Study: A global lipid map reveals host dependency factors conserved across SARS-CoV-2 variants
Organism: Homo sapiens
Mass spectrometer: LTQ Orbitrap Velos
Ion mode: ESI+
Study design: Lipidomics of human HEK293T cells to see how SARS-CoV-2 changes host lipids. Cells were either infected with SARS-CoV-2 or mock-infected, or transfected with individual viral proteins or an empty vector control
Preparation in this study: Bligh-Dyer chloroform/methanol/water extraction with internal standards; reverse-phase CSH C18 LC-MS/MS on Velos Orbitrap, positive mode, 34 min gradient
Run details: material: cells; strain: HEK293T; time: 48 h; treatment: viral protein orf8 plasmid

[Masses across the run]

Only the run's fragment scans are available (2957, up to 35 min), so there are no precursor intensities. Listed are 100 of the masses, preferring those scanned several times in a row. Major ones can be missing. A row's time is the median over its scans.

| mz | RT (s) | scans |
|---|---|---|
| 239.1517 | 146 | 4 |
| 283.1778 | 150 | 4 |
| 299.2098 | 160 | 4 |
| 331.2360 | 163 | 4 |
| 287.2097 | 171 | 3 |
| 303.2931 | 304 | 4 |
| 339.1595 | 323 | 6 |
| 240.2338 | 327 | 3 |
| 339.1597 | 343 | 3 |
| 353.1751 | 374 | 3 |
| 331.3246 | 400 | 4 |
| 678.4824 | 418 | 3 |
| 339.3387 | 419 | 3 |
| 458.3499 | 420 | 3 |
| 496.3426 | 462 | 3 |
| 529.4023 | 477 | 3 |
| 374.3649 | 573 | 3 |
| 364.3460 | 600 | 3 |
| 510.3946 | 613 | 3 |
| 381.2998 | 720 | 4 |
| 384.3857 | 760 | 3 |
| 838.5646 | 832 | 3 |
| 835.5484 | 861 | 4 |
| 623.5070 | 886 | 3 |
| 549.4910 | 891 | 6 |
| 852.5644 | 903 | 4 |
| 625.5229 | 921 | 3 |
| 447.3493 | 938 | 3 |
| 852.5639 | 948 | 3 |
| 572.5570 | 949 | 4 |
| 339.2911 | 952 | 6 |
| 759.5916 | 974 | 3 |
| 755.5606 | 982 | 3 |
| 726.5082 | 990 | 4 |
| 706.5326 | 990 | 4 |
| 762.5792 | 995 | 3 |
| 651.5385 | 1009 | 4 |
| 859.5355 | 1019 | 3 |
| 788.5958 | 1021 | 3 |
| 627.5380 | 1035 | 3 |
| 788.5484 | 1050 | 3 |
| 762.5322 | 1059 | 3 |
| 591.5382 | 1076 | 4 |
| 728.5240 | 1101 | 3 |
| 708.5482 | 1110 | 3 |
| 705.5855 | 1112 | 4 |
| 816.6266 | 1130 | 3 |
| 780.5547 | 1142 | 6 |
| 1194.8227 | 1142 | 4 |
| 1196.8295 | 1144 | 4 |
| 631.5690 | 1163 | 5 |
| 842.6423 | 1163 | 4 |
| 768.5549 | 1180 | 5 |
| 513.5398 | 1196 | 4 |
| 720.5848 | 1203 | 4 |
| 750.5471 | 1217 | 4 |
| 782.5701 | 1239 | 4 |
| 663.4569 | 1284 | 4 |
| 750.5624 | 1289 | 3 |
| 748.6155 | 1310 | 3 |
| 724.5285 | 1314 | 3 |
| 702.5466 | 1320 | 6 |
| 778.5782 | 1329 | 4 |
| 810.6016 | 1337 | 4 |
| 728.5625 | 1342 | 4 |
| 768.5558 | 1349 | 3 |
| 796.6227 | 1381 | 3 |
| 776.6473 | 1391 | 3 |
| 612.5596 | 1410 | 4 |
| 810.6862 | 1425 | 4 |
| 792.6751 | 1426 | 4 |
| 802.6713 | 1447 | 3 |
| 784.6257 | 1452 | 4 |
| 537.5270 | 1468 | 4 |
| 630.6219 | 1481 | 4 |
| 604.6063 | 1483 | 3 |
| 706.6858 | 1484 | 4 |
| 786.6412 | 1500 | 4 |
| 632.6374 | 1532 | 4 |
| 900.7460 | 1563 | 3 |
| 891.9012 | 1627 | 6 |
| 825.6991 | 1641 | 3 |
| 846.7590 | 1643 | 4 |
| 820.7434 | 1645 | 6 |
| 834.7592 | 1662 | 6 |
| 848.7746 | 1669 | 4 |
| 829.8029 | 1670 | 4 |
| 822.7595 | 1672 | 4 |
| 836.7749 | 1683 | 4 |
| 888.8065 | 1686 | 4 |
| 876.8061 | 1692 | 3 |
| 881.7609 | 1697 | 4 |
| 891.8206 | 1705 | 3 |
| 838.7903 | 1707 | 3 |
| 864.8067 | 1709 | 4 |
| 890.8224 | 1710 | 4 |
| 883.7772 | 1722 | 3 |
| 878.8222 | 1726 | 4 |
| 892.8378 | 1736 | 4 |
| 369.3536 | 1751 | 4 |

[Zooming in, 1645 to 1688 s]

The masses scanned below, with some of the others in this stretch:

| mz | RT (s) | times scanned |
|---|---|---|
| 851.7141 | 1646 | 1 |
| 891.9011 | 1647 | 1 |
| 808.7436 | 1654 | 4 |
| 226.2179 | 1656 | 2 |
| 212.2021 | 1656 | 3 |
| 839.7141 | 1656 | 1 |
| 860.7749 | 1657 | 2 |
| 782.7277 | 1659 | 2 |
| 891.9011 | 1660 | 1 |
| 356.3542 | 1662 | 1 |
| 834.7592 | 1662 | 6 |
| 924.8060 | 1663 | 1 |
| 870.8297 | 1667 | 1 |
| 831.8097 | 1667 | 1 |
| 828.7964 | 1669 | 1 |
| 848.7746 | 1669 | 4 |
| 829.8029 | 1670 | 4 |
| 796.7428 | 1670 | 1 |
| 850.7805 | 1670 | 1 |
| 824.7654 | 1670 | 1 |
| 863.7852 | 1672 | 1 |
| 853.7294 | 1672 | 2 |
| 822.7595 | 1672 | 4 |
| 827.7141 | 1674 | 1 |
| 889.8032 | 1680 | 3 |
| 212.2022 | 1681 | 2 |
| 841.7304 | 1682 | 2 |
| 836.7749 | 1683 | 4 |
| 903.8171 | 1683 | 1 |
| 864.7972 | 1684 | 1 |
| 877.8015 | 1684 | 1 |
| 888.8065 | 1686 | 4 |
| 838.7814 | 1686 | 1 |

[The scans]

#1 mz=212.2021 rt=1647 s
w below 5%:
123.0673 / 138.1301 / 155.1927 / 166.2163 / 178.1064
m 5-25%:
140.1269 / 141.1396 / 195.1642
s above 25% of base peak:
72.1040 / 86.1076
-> Tentative composition C13H26NO+. Some main peaks are unassigned, so the spectrum may be mixed.

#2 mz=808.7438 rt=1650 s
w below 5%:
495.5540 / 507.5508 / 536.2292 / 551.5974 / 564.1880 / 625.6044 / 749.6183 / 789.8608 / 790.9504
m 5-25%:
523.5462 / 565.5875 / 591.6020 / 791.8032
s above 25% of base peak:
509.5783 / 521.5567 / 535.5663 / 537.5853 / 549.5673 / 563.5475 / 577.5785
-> Composition C50H98NO6+; not identified further. A better scan would help confirm this.

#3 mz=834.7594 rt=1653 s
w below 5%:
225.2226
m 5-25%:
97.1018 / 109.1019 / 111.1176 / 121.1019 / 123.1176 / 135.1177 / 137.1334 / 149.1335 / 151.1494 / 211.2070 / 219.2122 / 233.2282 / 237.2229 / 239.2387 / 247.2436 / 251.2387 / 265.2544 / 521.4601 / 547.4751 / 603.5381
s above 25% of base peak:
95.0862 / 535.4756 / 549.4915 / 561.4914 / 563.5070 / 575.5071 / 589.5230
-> Level 3: TG 49:2 | C52H96O6 | [M+NH4]+.
Peak formulas, by exact mass: 603.5381 = C39H71O4+; 589.5230 = C38H69O4+; 575.5071 = C37H67O4+; 563.5070 = C36H67O4+; 561.4914 = C36H65O4+; 549.4915 = C35H65O4+; 547.4751 = C35H63O4+; 535.4756 = C34H63O4+; 521.4601 = C33H61O4+; 265.2544 = C18H33O+; 251.2387 = C17H31O+; 247.2436 = C18H31+; 239.2387 = C16H31O+; 237.2229 = C16H29O+; 233.2282 = C17H29+; 225.2226 = C15H29O+; 219.2122 = C16H27+; 211.2070 = C14H27O+; 151.1494 = C11H19+; 149.1335 = C11H17+; 137.1334 = C10H17+; 135.1177 = C10H15+; 123.1176 = C9H15+; 121.1019 = C9H13+; 111.1176 = C8H15+; 109.1019 = C8H13+; 97.1018 = C7H13+; 95.0862 = C7H11+

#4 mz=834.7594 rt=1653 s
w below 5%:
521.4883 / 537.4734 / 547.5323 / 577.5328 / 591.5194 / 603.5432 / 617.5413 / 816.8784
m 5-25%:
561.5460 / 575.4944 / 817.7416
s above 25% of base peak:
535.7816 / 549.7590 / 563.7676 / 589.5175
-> Composition C52H100NO6+; not identified further. A better scan would help confirm this. Some main peaks are unassigned, so the spectrum may be mixed.

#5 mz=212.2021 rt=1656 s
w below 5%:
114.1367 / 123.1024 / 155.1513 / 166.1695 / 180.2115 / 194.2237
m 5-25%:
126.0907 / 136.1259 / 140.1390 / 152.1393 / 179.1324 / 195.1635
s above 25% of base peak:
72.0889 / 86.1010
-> Tentative composition C13H26NO+. Some main peaks are unassigned, so the spectrum may be mixed.

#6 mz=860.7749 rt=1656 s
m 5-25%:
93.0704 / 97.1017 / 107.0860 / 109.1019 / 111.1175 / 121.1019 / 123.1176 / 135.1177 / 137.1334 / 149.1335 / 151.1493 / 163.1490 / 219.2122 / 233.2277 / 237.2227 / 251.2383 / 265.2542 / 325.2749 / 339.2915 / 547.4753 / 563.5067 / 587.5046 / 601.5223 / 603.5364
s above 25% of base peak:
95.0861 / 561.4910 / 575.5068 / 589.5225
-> Lipid: TG 51:3 (C54H98O6, [M+NH4]+).
Peak formulas, by exact mass: 603.5364 = C39H71O4+; 601.5223 = C39H69O4+; 589.5225 = C38H69O4+; 575.5068 = C37H67O4+; 563.5067 = C36H67O4+; 561.4910 = C36H65O4+; 547.4753 = C35H63O4+; 339.2915 = C21H39O3+; 325.2749 = C20H37O3+; 265.2542 = C18H33O+; 251.2383 = C17H31O+; 237.2227 = C16H29O+; 233.2277 = C17H29+; 219.2122 = C16H27+; 163.1490 = C12H19+; 151.1493 = C11H19+; 149.1335 = C11H17+; 137.1334 = C10H17+; 135.1177 = C10H15+; 123.1176 = C9H15+; 121.1019 = C9H13+; 111.1175 = C8H15+; 109.1019 = C8H13+; 107.0860 = C8H11+; 97.1017 = C7H13+; 95.0861 = C7H11+; 93.0704 = C7H9+

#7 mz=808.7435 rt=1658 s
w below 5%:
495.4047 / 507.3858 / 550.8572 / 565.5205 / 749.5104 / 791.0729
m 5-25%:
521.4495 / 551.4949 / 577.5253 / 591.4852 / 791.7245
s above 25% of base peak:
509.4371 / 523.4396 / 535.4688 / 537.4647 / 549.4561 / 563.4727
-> Composition C50H98NO6+; not identified further. Some main peaks are unassigned, so the spectrum may be mixed.

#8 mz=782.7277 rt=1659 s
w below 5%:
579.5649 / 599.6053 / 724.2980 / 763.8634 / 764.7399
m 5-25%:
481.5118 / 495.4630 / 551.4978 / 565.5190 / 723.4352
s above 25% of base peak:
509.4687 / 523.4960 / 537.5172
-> Composition C48H96NO6+; not identified further.

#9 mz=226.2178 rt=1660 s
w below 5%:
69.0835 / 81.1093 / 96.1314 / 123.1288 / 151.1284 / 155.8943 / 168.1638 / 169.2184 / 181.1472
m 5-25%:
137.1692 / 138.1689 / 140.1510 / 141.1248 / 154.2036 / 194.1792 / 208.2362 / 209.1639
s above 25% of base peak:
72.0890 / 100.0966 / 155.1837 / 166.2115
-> Tentative composition C14H28NO+. A better scan would help confirm this. Some main peaks are unassigned, so the spectrum may be mixed.

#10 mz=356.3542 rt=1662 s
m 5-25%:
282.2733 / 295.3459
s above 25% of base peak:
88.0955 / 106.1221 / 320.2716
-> Composition C22H46NO2+; not identified further. Some main peaks are unassigned, so the spectrum may be mixed.

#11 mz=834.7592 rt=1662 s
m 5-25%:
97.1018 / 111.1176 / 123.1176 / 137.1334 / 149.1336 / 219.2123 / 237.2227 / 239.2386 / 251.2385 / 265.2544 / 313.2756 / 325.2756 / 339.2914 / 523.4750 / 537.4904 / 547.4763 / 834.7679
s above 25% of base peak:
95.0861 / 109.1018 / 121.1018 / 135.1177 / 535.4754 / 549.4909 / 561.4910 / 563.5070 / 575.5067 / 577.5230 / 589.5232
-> Level 3: TG 49:2 | C52H96O6 | [M+NH4]+.
Peak formulas, by exact mass: 834.7679 = C52H100NO6+ (precursor); 589.5232 = C38H69O4+; 577.5230 = C37H69O4+; 575.5067 = C37H67O4+; 563.5070 = C36H67O4+; 561.4910 = C36H65O4+; 549.4909 = C35H65O4+; 547.4763 = C35H63O4+; 537.4904 = C34H65O4+; 535.4754 = C34H63O4+; 523.4750 = C33H63O4+; 339.2914 = C21H39O3+; 325.2756 = C20H37O3+; 313.2756 = C19H37O3+; 265.2544 = C18H33O+; 251.2385 = C17H31O+; 239.2386 = C16H31O+; 237.2227 = C16H29O+; 219.2123 = C16H27+; 149.1336 = C11H17+; 137.1334 = C10H17+; 135.1177 = C10H15+; 123.1176 = C9H15+; 121.1018 = C9H13+; 111.1176 = C8H15+; 109.1018 = C8H13+; 97.1018 = C7H13+; 95.0861 = C7H11+

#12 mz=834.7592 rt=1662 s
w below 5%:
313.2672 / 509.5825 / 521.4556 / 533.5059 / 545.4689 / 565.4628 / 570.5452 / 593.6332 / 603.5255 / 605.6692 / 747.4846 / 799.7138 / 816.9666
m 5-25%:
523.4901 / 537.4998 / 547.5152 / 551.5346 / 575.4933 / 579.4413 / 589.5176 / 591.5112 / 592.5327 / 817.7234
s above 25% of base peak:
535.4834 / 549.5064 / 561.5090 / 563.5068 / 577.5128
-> Composition C52H100NO6+; not identified further.

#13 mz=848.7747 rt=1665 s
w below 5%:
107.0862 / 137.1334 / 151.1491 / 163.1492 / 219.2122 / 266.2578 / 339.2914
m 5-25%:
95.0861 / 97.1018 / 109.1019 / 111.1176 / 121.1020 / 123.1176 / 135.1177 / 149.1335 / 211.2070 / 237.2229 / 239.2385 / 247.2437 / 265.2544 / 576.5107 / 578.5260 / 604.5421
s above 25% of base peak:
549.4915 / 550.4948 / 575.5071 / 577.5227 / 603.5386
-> Level 3: TG 50:2 | C53H98O6 | [M+NH4]+.
Peak formulas, by exact mass: 603.5386 = C39H71O4+; 577.5227 = C37H69O4+; 575.5071 = C37H67O4+; 549.4915 = C35H65O4+; 265.2544 = C18H33O+; 247.2437 = C18H31+; 239.2385 = C16H31O+; 237.2229 = C16H29O+; 211.2070 = C14H27O+; 149.1335 = C11H17+; 137.1334 = C10H17+; 135.1177 = C10H15+; 123.1176 = C9H15+; 121.1020 = C9H13+; 111.1176 = C8H15+; 109.1019 = C8H13+; 97.1018 = C7H13+; 95.0861 = C7H11+

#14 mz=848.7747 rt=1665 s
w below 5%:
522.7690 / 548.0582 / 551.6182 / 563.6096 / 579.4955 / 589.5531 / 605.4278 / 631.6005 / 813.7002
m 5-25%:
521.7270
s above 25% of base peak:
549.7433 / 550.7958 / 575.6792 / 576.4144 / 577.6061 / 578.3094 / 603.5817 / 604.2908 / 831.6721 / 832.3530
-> Tentative composition C53H102NO6+. Some main peaks are unassigned, so the spectrum may be mixed.

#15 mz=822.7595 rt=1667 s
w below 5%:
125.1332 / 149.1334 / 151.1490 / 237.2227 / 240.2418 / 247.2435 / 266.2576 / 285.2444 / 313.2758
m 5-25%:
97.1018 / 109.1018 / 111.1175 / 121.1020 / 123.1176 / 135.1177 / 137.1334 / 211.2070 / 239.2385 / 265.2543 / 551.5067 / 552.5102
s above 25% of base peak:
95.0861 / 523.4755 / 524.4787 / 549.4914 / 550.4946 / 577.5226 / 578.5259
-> triacylglycerol; TG 48:1; C51H96O6; [M+NH4]+.
Peak formulas, by exact mass: 577.5226 = C37H69O4+; 551.5067 = C35H67O4+; 549.4914 = C35H65O4+; 523.4755 = C33H63O4+; 313.2758 = C19H37O3+; 265.2543 = C18H33O+; 247.2435 = C18H31+; 239.2385 = C16H31O+; 237.2227 = C16H29O+; 211.2070 = C14H27O+; 137.1334 = C10H17+; 135.1177 = C10H15+; 123.1176 = C9H15+; 121.1020 = C9H13+; 111.1175 = C8H15+; 109.1018 = C8H13+; 97.1018 = C7H13+; 95.0861 = C7H11+

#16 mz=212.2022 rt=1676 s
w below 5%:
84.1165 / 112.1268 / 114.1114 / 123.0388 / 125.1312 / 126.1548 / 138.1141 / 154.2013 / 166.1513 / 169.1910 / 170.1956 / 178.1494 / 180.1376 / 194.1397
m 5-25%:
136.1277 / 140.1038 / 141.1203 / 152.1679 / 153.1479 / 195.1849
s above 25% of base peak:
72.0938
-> Composition C13H26NO+; not identified further.

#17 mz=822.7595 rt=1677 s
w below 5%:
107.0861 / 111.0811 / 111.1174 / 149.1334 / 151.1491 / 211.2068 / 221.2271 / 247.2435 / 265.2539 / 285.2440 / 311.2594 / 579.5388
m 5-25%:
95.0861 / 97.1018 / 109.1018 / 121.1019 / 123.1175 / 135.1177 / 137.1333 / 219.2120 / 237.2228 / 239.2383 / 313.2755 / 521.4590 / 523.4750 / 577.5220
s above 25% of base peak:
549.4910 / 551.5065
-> Lipid: TG 48:1 (C51H96O6, [M+NH4]+).
Peak formulas, by exact mass: 577.5220 = C37H69O4+; 551.5065 = C35H67O4+; 549.4910 = C35H65O4+; 523.4750 = C33H63O4+; 521.4590 = C33H61O4+; 313.2755 = C19H37O3+; 239.2383 = C16H31O+; 237.2228 = C16H29O+; 219.2120 = C16H27+; 137.1333 = C10H17+; 135.1177 = C10H15+; 123.1175 = C9H15+; 121.1019 = C9H13+; 109.1018 = C8H13+; 97.1018 = C7H13+; 95.0861 = C7H11+

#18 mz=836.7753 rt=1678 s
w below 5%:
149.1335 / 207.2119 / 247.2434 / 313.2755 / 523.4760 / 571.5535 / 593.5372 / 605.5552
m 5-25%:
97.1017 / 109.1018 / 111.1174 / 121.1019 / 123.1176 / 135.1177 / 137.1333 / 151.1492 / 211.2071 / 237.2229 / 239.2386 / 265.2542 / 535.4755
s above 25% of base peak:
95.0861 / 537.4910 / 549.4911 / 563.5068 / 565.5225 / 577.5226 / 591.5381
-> Level 3: TG 49:1 | C52H98O6 | [M+NH4]+.
Peak formulas, by exact mass: 605.5552 = C39H73O4+; 591.5381 = C38H71O4+; 577.5226 = C37H69O4+; 565.5225 = C36H69O4+; 563.5068 = C36H67O4+; 549.4911 = C35H65O4+; 537.4910 = C34H65O4+; 535.4755 = C34H63O4+; 523.4760 = C33H63O4+; 265.2542 = C18H33O+; 247.2434 = C18H31+; 239.2386 = C16H31O+; 237.2229 = C16H29O+; 211.2071 = C14H27O+; 151.1492 = C11H19+; 137.1333 = C10H17+; 135.1177 = C10H15+; 123.1176 = C9H15+; 121.1019 = C9H13+; 111.1174 = C8H15+; 109.1018 = C8H13+; 97.1017 = C7H13+; 95.0861 = C7H11+

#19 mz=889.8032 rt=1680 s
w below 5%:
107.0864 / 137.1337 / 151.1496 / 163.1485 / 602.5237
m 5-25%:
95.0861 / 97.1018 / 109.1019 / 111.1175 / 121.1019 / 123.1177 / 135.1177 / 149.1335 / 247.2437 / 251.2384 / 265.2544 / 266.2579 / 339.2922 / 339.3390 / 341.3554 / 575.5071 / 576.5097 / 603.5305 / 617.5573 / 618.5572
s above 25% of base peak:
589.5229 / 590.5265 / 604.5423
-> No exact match. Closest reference: TG 53:3 ([M+NH4]+ 888.8015), shifted by +0.9952 (+N -CH). Formula C55H101NO6, [M+NH4]+. The scaffold is a hypothesis.
Peak formulas, by exact mass: 589.5229 = C38H69O4+; 575.5071 = C37H67O4+; 339.2922 = C21H39O3+; 265.2544 = C18H33O+; 251.2384 = C17H31O+; 247.2437 = C18H31+; 163.1485 = C12H19+; 151.1496 = C11H19+; 149.1335 = C11H17+; 137.1337 = C10H17+; 135.1177 = C10H15+; 123.1177 = C9H15+; 121.1019 = C9H13+; 111.1175 = C8H15+; 109.1019 = C8H13+; 107.0864 = C8H11+; 97.1018 = C7H13+; 95.0861 = C7H11+

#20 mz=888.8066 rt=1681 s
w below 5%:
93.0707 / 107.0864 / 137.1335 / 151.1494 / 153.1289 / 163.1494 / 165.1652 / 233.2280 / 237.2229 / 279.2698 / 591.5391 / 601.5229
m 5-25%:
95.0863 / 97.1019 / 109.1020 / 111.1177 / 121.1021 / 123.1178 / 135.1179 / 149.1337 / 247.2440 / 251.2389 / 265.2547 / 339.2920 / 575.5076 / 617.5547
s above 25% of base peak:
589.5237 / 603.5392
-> Lipid: TG 53:3 (C56H102O6, [M+NH4]+). Only the total of carbons and double bonds is known.
Peak formulas, by exact mass: 617.5547 = C40H73O4+; 603.5392 = C39H71O4+; 589.5237 = C38H69O4+; 575.5076 = C37H67O4+; 339.2920 = C21H39O3+; 265.2547 = C18H33O+; 251.2389 = C17H31O+; 247.2440 = C18H31+; 149.1337 = C11H17+; 135.1179 = C10H15+; 123.1178 = C9H15+; 121.1021 = C9H13+; 111.1177 = C8H15+; 109.1020 = C8H13+; 97.1019 = C7H13+; 95.0863 = C7H11+

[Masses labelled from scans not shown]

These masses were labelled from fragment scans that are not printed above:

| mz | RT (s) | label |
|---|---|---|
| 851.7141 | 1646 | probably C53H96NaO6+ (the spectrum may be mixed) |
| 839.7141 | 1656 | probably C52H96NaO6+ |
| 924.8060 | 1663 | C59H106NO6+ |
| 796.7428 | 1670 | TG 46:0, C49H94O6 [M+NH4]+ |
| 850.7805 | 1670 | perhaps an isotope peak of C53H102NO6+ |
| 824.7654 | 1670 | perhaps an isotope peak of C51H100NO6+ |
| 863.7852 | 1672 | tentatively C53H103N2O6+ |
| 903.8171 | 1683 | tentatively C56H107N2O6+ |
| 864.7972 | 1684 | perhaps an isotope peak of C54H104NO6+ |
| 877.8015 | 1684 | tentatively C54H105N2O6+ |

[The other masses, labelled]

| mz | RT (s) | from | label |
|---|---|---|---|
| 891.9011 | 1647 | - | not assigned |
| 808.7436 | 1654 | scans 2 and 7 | probably C50H98NO6+ |
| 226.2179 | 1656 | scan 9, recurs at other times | tentatively C14H28NO+ (the spectrum may be mixed) (perhaps background, or a peak's tail) |
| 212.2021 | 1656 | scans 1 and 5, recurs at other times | tentatively C13H26NO+ (the spectrum may be mixed) (perhaps background, or a peak's tail) |
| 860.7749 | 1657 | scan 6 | TG 51:3, C54H98O6 [M+NH4]+ |
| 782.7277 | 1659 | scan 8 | probably C48H96NO6+ |
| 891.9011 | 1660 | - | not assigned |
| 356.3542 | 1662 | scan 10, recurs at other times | probably C22H46NO2+ (the spectrum may be mixed) (perhaps background, or a peak's tail) |
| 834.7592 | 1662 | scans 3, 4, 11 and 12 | TG 49:2, C52H96O6 [M+NH4]+ |
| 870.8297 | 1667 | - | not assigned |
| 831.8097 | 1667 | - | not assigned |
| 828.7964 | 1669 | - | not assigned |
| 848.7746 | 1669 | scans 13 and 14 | TG 50:2, C53H98O6 [M+NH4]+ |
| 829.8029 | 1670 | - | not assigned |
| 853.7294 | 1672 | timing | probably [M+Na]+ of the molecule that gives 848.7746 (TG 50:2) |
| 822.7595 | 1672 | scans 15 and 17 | TG 48:1, C51H96O6 [M+NH4]+ |
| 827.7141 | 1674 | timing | probably [M+Na]+ of the molecule that gives 822.7595 (TG 48:1) |
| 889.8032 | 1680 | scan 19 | probably C55H101NO6 [M+NH4]+ |
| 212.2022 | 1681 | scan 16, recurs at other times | C13H26NO+ (perhaps background, or a peak's tail) |
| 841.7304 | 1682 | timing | probably [M+Na]+ of the molecule that gives 836.7749 (TG 49:1) |
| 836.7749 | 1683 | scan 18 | TG 49:1, C52H98O6 [M+NH4]+ |
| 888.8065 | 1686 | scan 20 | TG 53:3, C56H102O6 [M+NH4]+ |
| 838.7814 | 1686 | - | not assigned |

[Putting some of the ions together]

- At 1669 s, 2 masses probably come from one molecule, TG 50:2 (C53H98O6): 848.7746 [M+NH4]+ and 853.7294 [M+Na]+.
- At 1672 s, 2 masses probably come from one molecule, TG 48:1 (C51H96O6): 822.7595 [M+NH4]+ and 827.7141 [M+Na]+.
- At 1683 s, 2 masses probably come from one molecule, TG 49:1 (C52H98O6): 836.7749 [M+NH4]+ and 841.7304 [M+Na]+.